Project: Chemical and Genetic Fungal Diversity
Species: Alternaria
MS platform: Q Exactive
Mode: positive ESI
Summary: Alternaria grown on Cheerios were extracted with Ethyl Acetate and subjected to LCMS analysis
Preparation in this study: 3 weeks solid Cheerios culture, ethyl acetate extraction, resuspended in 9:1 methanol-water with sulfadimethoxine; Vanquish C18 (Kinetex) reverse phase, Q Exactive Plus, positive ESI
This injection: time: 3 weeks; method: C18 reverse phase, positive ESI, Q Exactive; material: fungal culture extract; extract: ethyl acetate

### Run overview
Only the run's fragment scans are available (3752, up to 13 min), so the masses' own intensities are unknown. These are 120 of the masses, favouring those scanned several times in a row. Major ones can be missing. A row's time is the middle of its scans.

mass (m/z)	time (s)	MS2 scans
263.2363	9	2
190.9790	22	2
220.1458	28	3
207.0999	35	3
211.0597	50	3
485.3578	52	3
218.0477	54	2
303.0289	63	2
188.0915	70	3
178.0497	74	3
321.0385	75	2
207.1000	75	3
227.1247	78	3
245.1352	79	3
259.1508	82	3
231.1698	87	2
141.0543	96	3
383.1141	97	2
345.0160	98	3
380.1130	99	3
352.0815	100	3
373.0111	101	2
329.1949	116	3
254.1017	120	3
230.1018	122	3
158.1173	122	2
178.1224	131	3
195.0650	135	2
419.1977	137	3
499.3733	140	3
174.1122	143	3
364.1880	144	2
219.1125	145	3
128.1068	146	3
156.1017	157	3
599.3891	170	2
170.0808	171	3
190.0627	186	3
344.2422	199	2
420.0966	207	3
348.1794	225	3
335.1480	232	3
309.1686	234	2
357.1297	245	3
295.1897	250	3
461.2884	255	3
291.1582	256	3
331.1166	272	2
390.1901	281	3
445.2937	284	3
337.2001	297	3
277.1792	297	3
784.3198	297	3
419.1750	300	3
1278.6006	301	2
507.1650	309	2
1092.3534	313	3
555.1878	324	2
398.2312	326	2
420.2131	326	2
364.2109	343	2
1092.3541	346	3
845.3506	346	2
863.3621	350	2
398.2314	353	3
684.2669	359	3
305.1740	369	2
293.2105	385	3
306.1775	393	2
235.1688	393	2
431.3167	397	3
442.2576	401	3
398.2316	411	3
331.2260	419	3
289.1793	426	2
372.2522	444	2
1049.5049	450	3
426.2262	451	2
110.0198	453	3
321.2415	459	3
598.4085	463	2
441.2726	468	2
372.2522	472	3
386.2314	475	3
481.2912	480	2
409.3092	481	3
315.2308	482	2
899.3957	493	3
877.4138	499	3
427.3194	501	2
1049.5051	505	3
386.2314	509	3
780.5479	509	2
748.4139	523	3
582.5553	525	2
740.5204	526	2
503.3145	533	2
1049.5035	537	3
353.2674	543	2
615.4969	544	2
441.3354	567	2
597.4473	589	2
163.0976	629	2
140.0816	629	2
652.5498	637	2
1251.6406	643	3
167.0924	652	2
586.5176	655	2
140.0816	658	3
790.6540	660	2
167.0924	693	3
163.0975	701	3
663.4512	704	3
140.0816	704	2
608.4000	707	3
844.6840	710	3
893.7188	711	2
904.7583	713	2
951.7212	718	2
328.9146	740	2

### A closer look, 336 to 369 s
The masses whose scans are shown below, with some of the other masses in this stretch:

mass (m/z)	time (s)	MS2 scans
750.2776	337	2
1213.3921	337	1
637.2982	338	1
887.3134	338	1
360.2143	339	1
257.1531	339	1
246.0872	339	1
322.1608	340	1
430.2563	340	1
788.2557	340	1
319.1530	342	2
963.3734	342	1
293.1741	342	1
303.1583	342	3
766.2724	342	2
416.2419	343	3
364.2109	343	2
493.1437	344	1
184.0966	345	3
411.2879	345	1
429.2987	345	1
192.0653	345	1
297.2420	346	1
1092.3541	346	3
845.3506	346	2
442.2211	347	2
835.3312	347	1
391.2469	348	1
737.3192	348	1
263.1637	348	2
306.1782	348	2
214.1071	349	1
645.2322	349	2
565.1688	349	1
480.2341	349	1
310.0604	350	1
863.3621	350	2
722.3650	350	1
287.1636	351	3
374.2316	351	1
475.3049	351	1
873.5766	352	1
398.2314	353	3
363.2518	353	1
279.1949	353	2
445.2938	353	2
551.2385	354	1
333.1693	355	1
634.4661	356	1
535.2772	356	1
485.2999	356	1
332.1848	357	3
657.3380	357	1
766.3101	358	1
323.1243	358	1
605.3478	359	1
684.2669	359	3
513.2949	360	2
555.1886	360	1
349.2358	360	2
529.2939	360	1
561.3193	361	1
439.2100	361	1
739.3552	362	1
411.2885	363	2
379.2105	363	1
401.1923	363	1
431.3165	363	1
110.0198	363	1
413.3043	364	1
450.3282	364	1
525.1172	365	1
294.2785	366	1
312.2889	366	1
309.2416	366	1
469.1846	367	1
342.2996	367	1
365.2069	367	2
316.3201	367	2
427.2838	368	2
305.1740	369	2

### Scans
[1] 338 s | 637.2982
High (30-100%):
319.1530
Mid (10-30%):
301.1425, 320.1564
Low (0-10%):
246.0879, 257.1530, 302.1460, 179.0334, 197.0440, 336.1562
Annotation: Likely formula C18H22O5 ([2M+H]+, ion C36H45O10+). Another ion of the same compound would help confirm this.
Peak assignments: 319.1530 C18H23O5+ | 301.1425 C18H21O4+ | 257.1530 C17H21O2+

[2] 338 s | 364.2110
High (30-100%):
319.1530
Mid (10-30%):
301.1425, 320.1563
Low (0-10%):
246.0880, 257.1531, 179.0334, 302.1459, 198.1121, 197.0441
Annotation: Best ion formula, uncertain: C20H30NO5+.
Peak assignments: 319.1530 C18H23O5+ (C2H7N lost) | 301.1425 C18H21O4+ | 257.1531 C17H21O2+

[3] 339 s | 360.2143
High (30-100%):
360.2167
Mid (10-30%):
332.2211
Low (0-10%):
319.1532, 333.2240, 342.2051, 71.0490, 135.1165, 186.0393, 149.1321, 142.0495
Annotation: Best ion formula, uncertain: C21H30NO4+.
Peak assignments: 360.2167 precursor | 342.2051 C21H28NO3+ (H2O lost) | 332.2211 C20H30NO3+ (CO lost) | 149.1321 C11H17+ | 142.0495 C6H8NO3+ | 135.1165 C10H15+ | 71.0490 C4H7O+

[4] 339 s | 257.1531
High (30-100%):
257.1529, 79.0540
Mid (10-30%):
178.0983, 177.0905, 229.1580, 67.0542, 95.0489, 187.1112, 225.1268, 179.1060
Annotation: The ion is C17H21O2+.
Peak assignments: 257.1529 precursor | 229.1580 C16H21O+ (CO lost) | 225.1268 C16H17O+ (CH4O lost) | 187.1112 C13H15O+ (C4H6O lost) | 179.1060 C11H15O2+ (C6H6 lost) | 178.0983 C11H14O2+• | 177.0905 C11H13O2+ (C6H8 lost) | 95.0489 C6H7O+ | 79.0540 C6H7+ | 67.0542 C5H7+

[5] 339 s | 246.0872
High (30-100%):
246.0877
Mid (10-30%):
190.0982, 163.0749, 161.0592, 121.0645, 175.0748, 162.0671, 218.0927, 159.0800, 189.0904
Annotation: Likely calcium adduct ion: CaC8H18N2O4+.

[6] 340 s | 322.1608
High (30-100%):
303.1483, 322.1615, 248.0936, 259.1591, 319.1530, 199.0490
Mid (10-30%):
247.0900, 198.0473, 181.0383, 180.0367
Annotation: Not annotated.

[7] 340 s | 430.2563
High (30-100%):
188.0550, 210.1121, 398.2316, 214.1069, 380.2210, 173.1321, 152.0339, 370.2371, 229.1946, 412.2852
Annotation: Likely formula C25H35NO5 ([M+H]+, ion C25H36NO5+).
Peak assignments: 398.2316 C24H32NO4+ (CH4O lost) | 380.2210 C24H30NO3+ | 370.2371 C23H32NO3+ (C2H4O2 lost) | 229.1946 C17H25+ | 214.1069 C10H16NO4+ | 210.1121 C11H16NO3+ | 188.0550 C7H10NO5+ | 173.1321 C13H17+ | 152.0339 C7H6NO3+

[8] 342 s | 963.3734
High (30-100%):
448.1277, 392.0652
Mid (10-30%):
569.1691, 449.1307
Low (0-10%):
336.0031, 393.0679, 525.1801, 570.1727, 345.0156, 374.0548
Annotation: Best ion formula, uncertain: C52H60NaO16+. Another ion of the same compound would help confirm this.
Peak assignments: 448.1277 C27H21NaO5+• | 392.0652 C23H13NaO5+•

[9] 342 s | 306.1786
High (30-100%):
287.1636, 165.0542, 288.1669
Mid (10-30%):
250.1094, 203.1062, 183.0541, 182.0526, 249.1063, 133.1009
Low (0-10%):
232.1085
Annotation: Low-mass fragments fit 133.1009 C10H13+.

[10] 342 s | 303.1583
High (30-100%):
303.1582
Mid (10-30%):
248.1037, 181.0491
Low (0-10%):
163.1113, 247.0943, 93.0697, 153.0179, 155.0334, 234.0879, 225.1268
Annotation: The ion is C18H23O4+.
Peak assignments: 303.1582 precursor | 248.1037 C14H16O4+• | 234.0879 C13H14O4+• | 225.1268 C16H17O+ (C2H6O3 lost) | 181.0491 C9H9O4+ | 163.1113 C11H15O+ | 155.0334 C7H7O4+ | 153.0179 C7H5O4+ | 93.0697 C7H9+

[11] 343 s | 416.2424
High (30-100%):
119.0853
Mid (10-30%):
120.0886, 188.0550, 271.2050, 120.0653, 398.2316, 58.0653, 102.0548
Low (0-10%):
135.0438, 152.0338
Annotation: Likely formula C24H33NO5 ([M+H]+, ion C24H34NO5+).
Peak assignments: 398.2316 C24H32NO4+ (H2O lost) | 271.2050 C19H27O+ | 188.0550 C7H10NO5+ | 152.0338 C7H6NO3+ | 135.0438 C8H7O2+ | 120.0653 C4H10NO3+ | 119.0853 C9H11+ | 102.0548 C4H8NO2+ | 58.0653 C3H8N+

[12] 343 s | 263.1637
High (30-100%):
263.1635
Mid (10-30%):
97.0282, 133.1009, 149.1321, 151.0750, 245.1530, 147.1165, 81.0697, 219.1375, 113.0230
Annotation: Likely formula C16H22O3 ([M+H]+, ion C16H23O3+).
Peak assignments: 263.1635 precursor | 245.1530 C16H21O2+ (H2O lost) | 219.1375 C14H19O2+ (C2H4O lost) | 151.0750 C9H11O2+ | 149.1321 C11H17+ | 147.1165 C11H15+ | 133.1009 C10H13+ | 113.0230 C5H5O3+ | 97.0282 C5H5O2+ | 81.0697 C6H9+

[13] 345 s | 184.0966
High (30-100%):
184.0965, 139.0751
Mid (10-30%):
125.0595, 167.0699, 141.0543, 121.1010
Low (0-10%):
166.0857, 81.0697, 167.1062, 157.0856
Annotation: Likely formula C9H13NO3 ([M+H]+, ion C9H14NO3+).
Candidates for C9H13NO3 [M+H]+, with the chance of each: 20% 3-Aipta, CC(=O)C1=C(O)C(C(C)C)NC1=O | 80% not listed
Peak assignments: 184.0965 precursor | 167.0699 C9H11O3+ (NH3 lost) | 166.0857 C9H12NO2+ (H2O lost) | 157.0856 C8H13O3+ (HCN lost) | 141.0543 C7H9O3+ (C2H5N lost) | 139.0751 C8H11O2+ (CH3NO lost) | 125.0595 C7H9O2+ (C2H5NO lost) | 81.0697 C6H9+

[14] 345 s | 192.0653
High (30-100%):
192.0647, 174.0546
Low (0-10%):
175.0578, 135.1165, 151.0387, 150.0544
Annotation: The ion is C10H10NO3+.
Peak assignments: 192.0647 precursor | 174.0546 C10H8NO2+ (H2O lost)

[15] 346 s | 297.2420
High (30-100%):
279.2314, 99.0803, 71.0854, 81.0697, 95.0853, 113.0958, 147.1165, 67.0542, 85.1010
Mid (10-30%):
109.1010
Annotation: The ion is C18H33O3+.
Peak assignments: 279.2314 C18H31O2+ (H2O lost) | 147.1165 C11H15+ | 113.0958 C7H13O+ | 109.1010 C8H13+ | 99.0803 C6H11O+ | 95.0853 C7H11+ | 85.1010 C6H13+ | 81.0697 C6H9+ | 71.0854 C5H11+ | 67.0542 C5H7+

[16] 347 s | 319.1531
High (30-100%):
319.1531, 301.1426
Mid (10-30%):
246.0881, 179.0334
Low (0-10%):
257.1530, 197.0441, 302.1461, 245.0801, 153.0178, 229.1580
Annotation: The ion is C18H23O5+.
Peak assignments: 319.1531 precursor | 301.1426 C18H21O4+ (H2O lost) | 257.1530 C17H21O2+ (CH2O3 lost) | 246.0881 C14H14O4+• | 245.0801 C14H13O4+ (C4H10O lost) | 229.1580 C16H21O+ (C2H2O4 lost) | 197.0441 C9H9O5+ | 179.0334 C9H7O4+ | 153.0178 C7H5O4+

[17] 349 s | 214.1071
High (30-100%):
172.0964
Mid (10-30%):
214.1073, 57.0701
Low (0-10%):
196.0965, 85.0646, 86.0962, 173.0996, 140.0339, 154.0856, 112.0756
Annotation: The ion is C10H16NO4+.
Peak assignments: 214.1073 precursor | 196.0965 C10H14NO3+ (H2O lost) | 172.0964 C8H14NO3+ (C2H2O lost) | 140.0339 C6H6NO3+ (C4H10O lost) | 86.0962 C5H12N+ | 85.0646 C5H9O+ | 57.0701 C4H9+

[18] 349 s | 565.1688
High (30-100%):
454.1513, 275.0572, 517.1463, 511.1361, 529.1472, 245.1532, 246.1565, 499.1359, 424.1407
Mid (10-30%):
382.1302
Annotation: Precursor loses 2 H2O to 529.1472.

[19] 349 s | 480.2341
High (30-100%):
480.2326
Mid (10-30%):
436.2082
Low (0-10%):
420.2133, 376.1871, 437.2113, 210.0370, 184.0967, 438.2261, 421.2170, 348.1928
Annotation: Likely formula C26H35NO6 ([M+Na]+, ion C26H35NNaO6+).
Peak assignments: 480.2326 precursor | 438.2261 C26H32NO5+ | 436.2082 C24H31NNaO5+ (C2H4O lost) | 420.2133 C24H31NNaO4+ (C2H4O2 lost) | 376.1871 C22H27NNaO3+ | 348.1928 C21H27NNaO2+ | 210.0370 C7H9NNaO5+ | 184.0967 C9H14NO3+

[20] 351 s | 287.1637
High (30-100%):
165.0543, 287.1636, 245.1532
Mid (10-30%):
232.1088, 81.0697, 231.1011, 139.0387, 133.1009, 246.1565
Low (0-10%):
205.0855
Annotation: The ion is C18H23O3+.
Peak assignments: 287.1636 precursor | 245.1532 C16H21O2+ (C2H2O lost) | 232.1088 C14H16O3+• | 231.1011 C14H15O3+ (C4H8 lost) | 205.0855 C12H13O3+ (C6H10 lost) | 165.0543 C9H9O3+ | 139.0387 C7H7O3+ | 133.1009 C10H13+ | 81.0697 C6H9+

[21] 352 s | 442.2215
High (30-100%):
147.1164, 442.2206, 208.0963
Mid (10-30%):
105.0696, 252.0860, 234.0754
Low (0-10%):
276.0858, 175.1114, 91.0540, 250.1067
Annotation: The ion is C25H32NO6+.
Peak assignments: 442.2206 precursor | 276.0858 C14H14NO5+ | 252.0860 C12H14NO5+ | 250.1067 C13H16NO4+ | 234.0754 C12H12NO4+ | 208.0963 C11H14NO3+ | 175.1114 C12H15O+ | 147.1164 C11H15+ | 105.0696 C8H9+ | 91.0540 C7H7+

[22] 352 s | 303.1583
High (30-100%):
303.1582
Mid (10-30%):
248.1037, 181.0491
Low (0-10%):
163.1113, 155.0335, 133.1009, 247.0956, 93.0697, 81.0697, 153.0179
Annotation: The ion is C18H23O4+.
Peak assignments: 303.1582 precursor | 248.1037 C14H16O4+• | 247.0956 C14H15O4+ (C4H8 lost) | 181.0491 C9H9O4+ | 163.1113 C11H15O+ | 155.0335 C7H7O4+ | 153.0179 C7H5O4+ | 133.1009 C10H13+ | 93.0697 C7H9+ | 81.0697 C6H9+

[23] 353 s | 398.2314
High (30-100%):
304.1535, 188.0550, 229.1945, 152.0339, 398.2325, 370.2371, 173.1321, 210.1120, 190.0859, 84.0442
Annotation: Likely formula C24H31NO4 ([M+H]+, ion C24H32NO4+). Class: Pyrrolines.
Candidates for C24H31NO4 [M+H]+, with the chance of each: 15% Altercrasin E, CC=CC1C=C2C=CC3CC(C)CCC3C2(C)C(=O)C12C(=O)NC(C(C)O)C2=O | 10% CC=CC=CC1C=CC2CC(C)C=CC2C1(C)C(O)=C1C(=O)NC(C(C)O)C1=O (in silico) | 75% not listed
Peak assignments: 398.2325 precursor | 370.2371 C23H32NO3+ (CO lost) | 304.1535 C17H22NO4+ (C7H10 lost) | 229.1945 C17H25+ | 210.1120 C11H16NO3+ | 190.0859 C11H12NO2+ | 173.1321 C13H17+ | 152.0339 C7H6NO3+ | 84.0442 C4H6NO+

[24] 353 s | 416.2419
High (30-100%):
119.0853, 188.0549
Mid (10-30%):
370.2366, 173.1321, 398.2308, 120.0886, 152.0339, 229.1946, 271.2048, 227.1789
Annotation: Likely formula C24H33NO5 ([M+H]+, ion C24H34NO5+).
Peak assignments: 398.2308 C24H32NO4+ (H2O lost) | 370.2366 C23H32NO3+ (CH2O2 lost) | 271.2048 C19H27O+ | 229.1946 C17H25+ | 227.1789 C17H23+ | 188.0549 C7H10NO5+ | 173.1321 C13H17+ | 152.0339 C7H6NO3+ | 119.0853 C9H11+

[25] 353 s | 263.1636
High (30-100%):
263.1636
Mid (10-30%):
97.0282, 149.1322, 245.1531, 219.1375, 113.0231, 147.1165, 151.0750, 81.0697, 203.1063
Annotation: Likely formula C16H22O3 ([M+H]+, ion C16H23O3+).
Peak assignments: 263.1636 precursor | 245.1531 C16H21O2+ (H2O lost) | 219.1375 C14H19O2+ (C2H4O lost) | 203.1063 C13H15O2+ (C3H8O lost) | 151.0750 C9H11O2+ | 149.1322 C11H17+ | 147.1165 C11H15+ | 113.0231 C5H5O3+ | 97.0282 C5H5O2+ | 81.0697 C6H9+

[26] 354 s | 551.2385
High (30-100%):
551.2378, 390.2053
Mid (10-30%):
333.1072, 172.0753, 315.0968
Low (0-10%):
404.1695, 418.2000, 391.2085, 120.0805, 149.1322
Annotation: Low-mass fragments fit 149.1322 C11H17+, 120.0805 C8H10N+. Ranked ion formulas (unconfirmed): C30H35N2O8+, score 0.28.

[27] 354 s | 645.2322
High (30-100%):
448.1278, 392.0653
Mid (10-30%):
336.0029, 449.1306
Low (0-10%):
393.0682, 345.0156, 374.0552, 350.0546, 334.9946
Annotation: Best ion formula, uncertain: C33H39O13+. What was isolated is the M+2 isotope of that ion.

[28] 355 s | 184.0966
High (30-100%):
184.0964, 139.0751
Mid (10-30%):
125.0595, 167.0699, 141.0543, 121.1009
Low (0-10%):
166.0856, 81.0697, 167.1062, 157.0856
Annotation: Likely formula C9H13NO3 ([M+H]+, ion C9H14NO3+).
Candidates for C9H13NO3 [M+H]+, with the chance of each: 20% 3-Aipta, CC(=O)C1=C(O)C(C(C)C)NC1=O | 80% not listed
Peak assignments: 184.0964 precursor | 167.0699 C9H11O3+ (NH3 lost) | 166.0856 C9H12NO2+ (H2O lost) | 157.0856 C8H13O3+ (HCN lost) | 141.0543 C7H9O3+ (C2H5N lost) | 139.0751 C8H11O2+ (CH3NO lost) | 125.0595 C7H9O2+ (C2H5NO lost) | 81.0697 C6H9+

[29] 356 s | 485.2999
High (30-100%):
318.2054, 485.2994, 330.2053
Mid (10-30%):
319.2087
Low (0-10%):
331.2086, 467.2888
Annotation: Likely formula C28H40N2O5 ([M+H]+, ion C28H41N2O5+).
Candidates for C28H40N2O5 [M+H]+, with the chance of each: 8% CCC1CN2CCc3cc(OC)c(OC)c(O)c3C2CC1CC1NCCC2CC(=O)C(OC)=CC21 (in silico) | 6% CCC1CN2CCc3c(cc(OC)c(OC)c3O)C2CC1CC1NCCC2CC(=O)C(OC)=CC21 (in silico) | 86% not listed
Peak assignments: 485.2994 precursor | 330.2053 C20H28NO3+ | 318.2054 C19H28NO3+

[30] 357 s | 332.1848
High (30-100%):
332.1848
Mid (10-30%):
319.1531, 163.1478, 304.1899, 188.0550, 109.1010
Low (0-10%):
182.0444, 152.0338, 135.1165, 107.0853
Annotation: The ion is C19H26NO4+.
Peak assignments: 332.1848 precursor | 304.1899 C18H26NO3+ (CO lost) | 182.0444 C8H8NO4+ | 163.1478 C12H19+ | 152.0338 C7H6NO3+ | 135.1165 C10H15+ | 109.1010 C8H13+ | 107.0853 C8H11+

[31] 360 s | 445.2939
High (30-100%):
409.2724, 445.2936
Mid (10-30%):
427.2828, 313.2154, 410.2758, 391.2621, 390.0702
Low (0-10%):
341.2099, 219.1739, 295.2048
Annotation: The ion is C27H41O5+.
Peak assignments: 445.2936 precursor | 427.2828 C27H39O4+ (H2O lost) | 409.2724 C27H37O3+ (2 H2O lost) | 391.2621 C27H35O2+ (3 H2O lost) | 341.2099 C22H29O3+ | 313.2154 C21H29O2+ | 295.2048 C21H27O+ | 219.1739 C15H23O+

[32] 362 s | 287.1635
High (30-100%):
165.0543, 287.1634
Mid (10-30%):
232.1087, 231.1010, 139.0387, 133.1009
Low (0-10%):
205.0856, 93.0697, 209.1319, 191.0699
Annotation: The ion is C18H23O3+.
Peak assignments: 287.1634 precursor | 232.1087 C14H16O3+• | 231.1010 C14H15O3+ (C4H8 lost) | 209.1319 C16H17+ (C2H6O3 lost) | 205.0856 C12H13O3+ (C6H10 lost) | 191.0699 C11H11O3+ (C7H12 lost) | 165.0543 C9H9O3+ | 139.0387 C7H7O3+ | 133.1009 C10H13+ | 93.0697 C7H9+

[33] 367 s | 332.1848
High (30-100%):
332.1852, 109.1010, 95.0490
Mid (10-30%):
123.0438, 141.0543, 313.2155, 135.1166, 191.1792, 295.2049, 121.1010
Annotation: The ion is C19H26NO4+.
Peak assignments: 332.1852 precursor | 191.1792 C14H23+ | 141.0543 C7H9O3+ | 135.1166 C10H15+ | 123.0438 C7H7O2+ | 121.1010 C9H13+ | 109.1010 C8H13+ | 95.0490 C6H7O+

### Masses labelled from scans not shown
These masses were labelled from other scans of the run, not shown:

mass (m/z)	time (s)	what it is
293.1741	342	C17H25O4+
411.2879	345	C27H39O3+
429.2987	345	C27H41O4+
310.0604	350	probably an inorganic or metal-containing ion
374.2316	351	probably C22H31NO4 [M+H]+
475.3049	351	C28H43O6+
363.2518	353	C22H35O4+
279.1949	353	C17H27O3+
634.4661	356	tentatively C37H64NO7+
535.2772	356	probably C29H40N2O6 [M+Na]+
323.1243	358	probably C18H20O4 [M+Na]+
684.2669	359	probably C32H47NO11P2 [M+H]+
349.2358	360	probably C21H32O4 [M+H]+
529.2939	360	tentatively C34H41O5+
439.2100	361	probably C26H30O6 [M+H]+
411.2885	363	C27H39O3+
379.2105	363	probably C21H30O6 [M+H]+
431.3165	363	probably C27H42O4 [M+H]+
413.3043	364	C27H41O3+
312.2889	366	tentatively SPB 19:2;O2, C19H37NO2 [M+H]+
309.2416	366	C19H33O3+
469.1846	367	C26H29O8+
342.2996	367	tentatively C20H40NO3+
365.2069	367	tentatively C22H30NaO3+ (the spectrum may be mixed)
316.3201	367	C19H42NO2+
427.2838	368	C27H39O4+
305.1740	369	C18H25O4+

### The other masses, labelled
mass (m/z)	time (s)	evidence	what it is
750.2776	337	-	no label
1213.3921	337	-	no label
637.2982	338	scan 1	probably C18H22O5 [2M+H]+
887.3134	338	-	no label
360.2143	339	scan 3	tentatively C21H30NO4+
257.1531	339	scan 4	C17H21O2+
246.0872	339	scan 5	probably a calcium adduct ion
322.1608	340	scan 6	no label
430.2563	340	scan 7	probably C25H35NO5 [M+H]+
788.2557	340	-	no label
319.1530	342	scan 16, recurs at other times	C18H23O5+ (perhaps background, or a peak's tail)
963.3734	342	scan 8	tentatively C52H60NaO16+
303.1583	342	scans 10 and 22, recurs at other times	C18H23O4+ (perhaps background, or a peak's tail)
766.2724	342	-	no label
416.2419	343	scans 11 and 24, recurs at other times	probably C24H33NO5 [M+H]+ (perhaps background, or a peak's tail)
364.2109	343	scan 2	tentatively C20H30NO5+
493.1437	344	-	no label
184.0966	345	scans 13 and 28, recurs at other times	probably C9H13NO3 [M+H]+ (perhaps background, or a peak's tail)
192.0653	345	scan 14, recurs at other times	C10H10NO3+ (perhaps background, or a peak's tail)
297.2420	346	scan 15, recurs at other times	C18H33O3+ (perhaps background, or a peak's tail)
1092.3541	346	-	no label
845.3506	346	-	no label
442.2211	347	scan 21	C25H32NO6+
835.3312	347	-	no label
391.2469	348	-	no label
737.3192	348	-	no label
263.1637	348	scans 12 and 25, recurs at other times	probably C16H22O3 [M+H]+ (perhaps background, or a peak's tail)
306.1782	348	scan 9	no label
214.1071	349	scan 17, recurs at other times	C10H16NO4+ (perhaps background, or a peak's tail)
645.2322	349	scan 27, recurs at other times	perhaps an isotope peak of C33H39O13+ (perhaps background, or a peak's tail)
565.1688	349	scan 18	no label
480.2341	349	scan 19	probably C26H35NO6 [M+Na]+
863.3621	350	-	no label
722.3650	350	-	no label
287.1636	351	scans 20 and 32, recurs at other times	C18H23O3+ (perhaps background, or a peak's tail)
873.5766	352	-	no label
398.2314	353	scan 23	probably C24H31NO4 [M+H]+
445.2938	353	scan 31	C27H41O5+
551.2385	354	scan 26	no label
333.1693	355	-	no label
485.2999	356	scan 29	probably C28H40N2O5 [M+H]+
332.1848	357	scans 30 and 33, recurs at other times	C19H26NO4+ (perhaps background, or a peak's tail)
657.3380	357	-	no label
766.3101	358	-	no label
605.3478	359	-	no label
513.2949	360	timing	probably [M+H]+ of the molecule that gives 535.2772 (C29H40N2O6)
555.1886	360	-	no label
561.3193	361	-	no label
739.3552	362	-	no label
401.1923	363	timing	probably [M+Na]+ of the molecule that gives 379.2105 (C21H30O6)
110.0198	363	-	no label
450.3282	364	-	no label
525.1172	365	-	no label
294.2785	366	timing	probably [M+H-H2O]+ of the molecule that gives 312.2889 (tentatively SPB 19:2;O2)

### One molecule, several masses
- At 356 s, 2 masses probably come from one molecule, C29H40N2O6: 535.2772 [M+Na]+ and 513.2949 [M+H]+.
- At 363 s, 2 masses probably come from one molecule, C21H30O6: 379.2105 [M+H]+ and 401.1923 [M+Na]+.
- At 366 s, 2 masses probably come from one molecule, tentatively SPB 19:2;O2 (C19H37NO2): 312.2889 [M+H]+ and 294.2785 [M+H-H2O]+.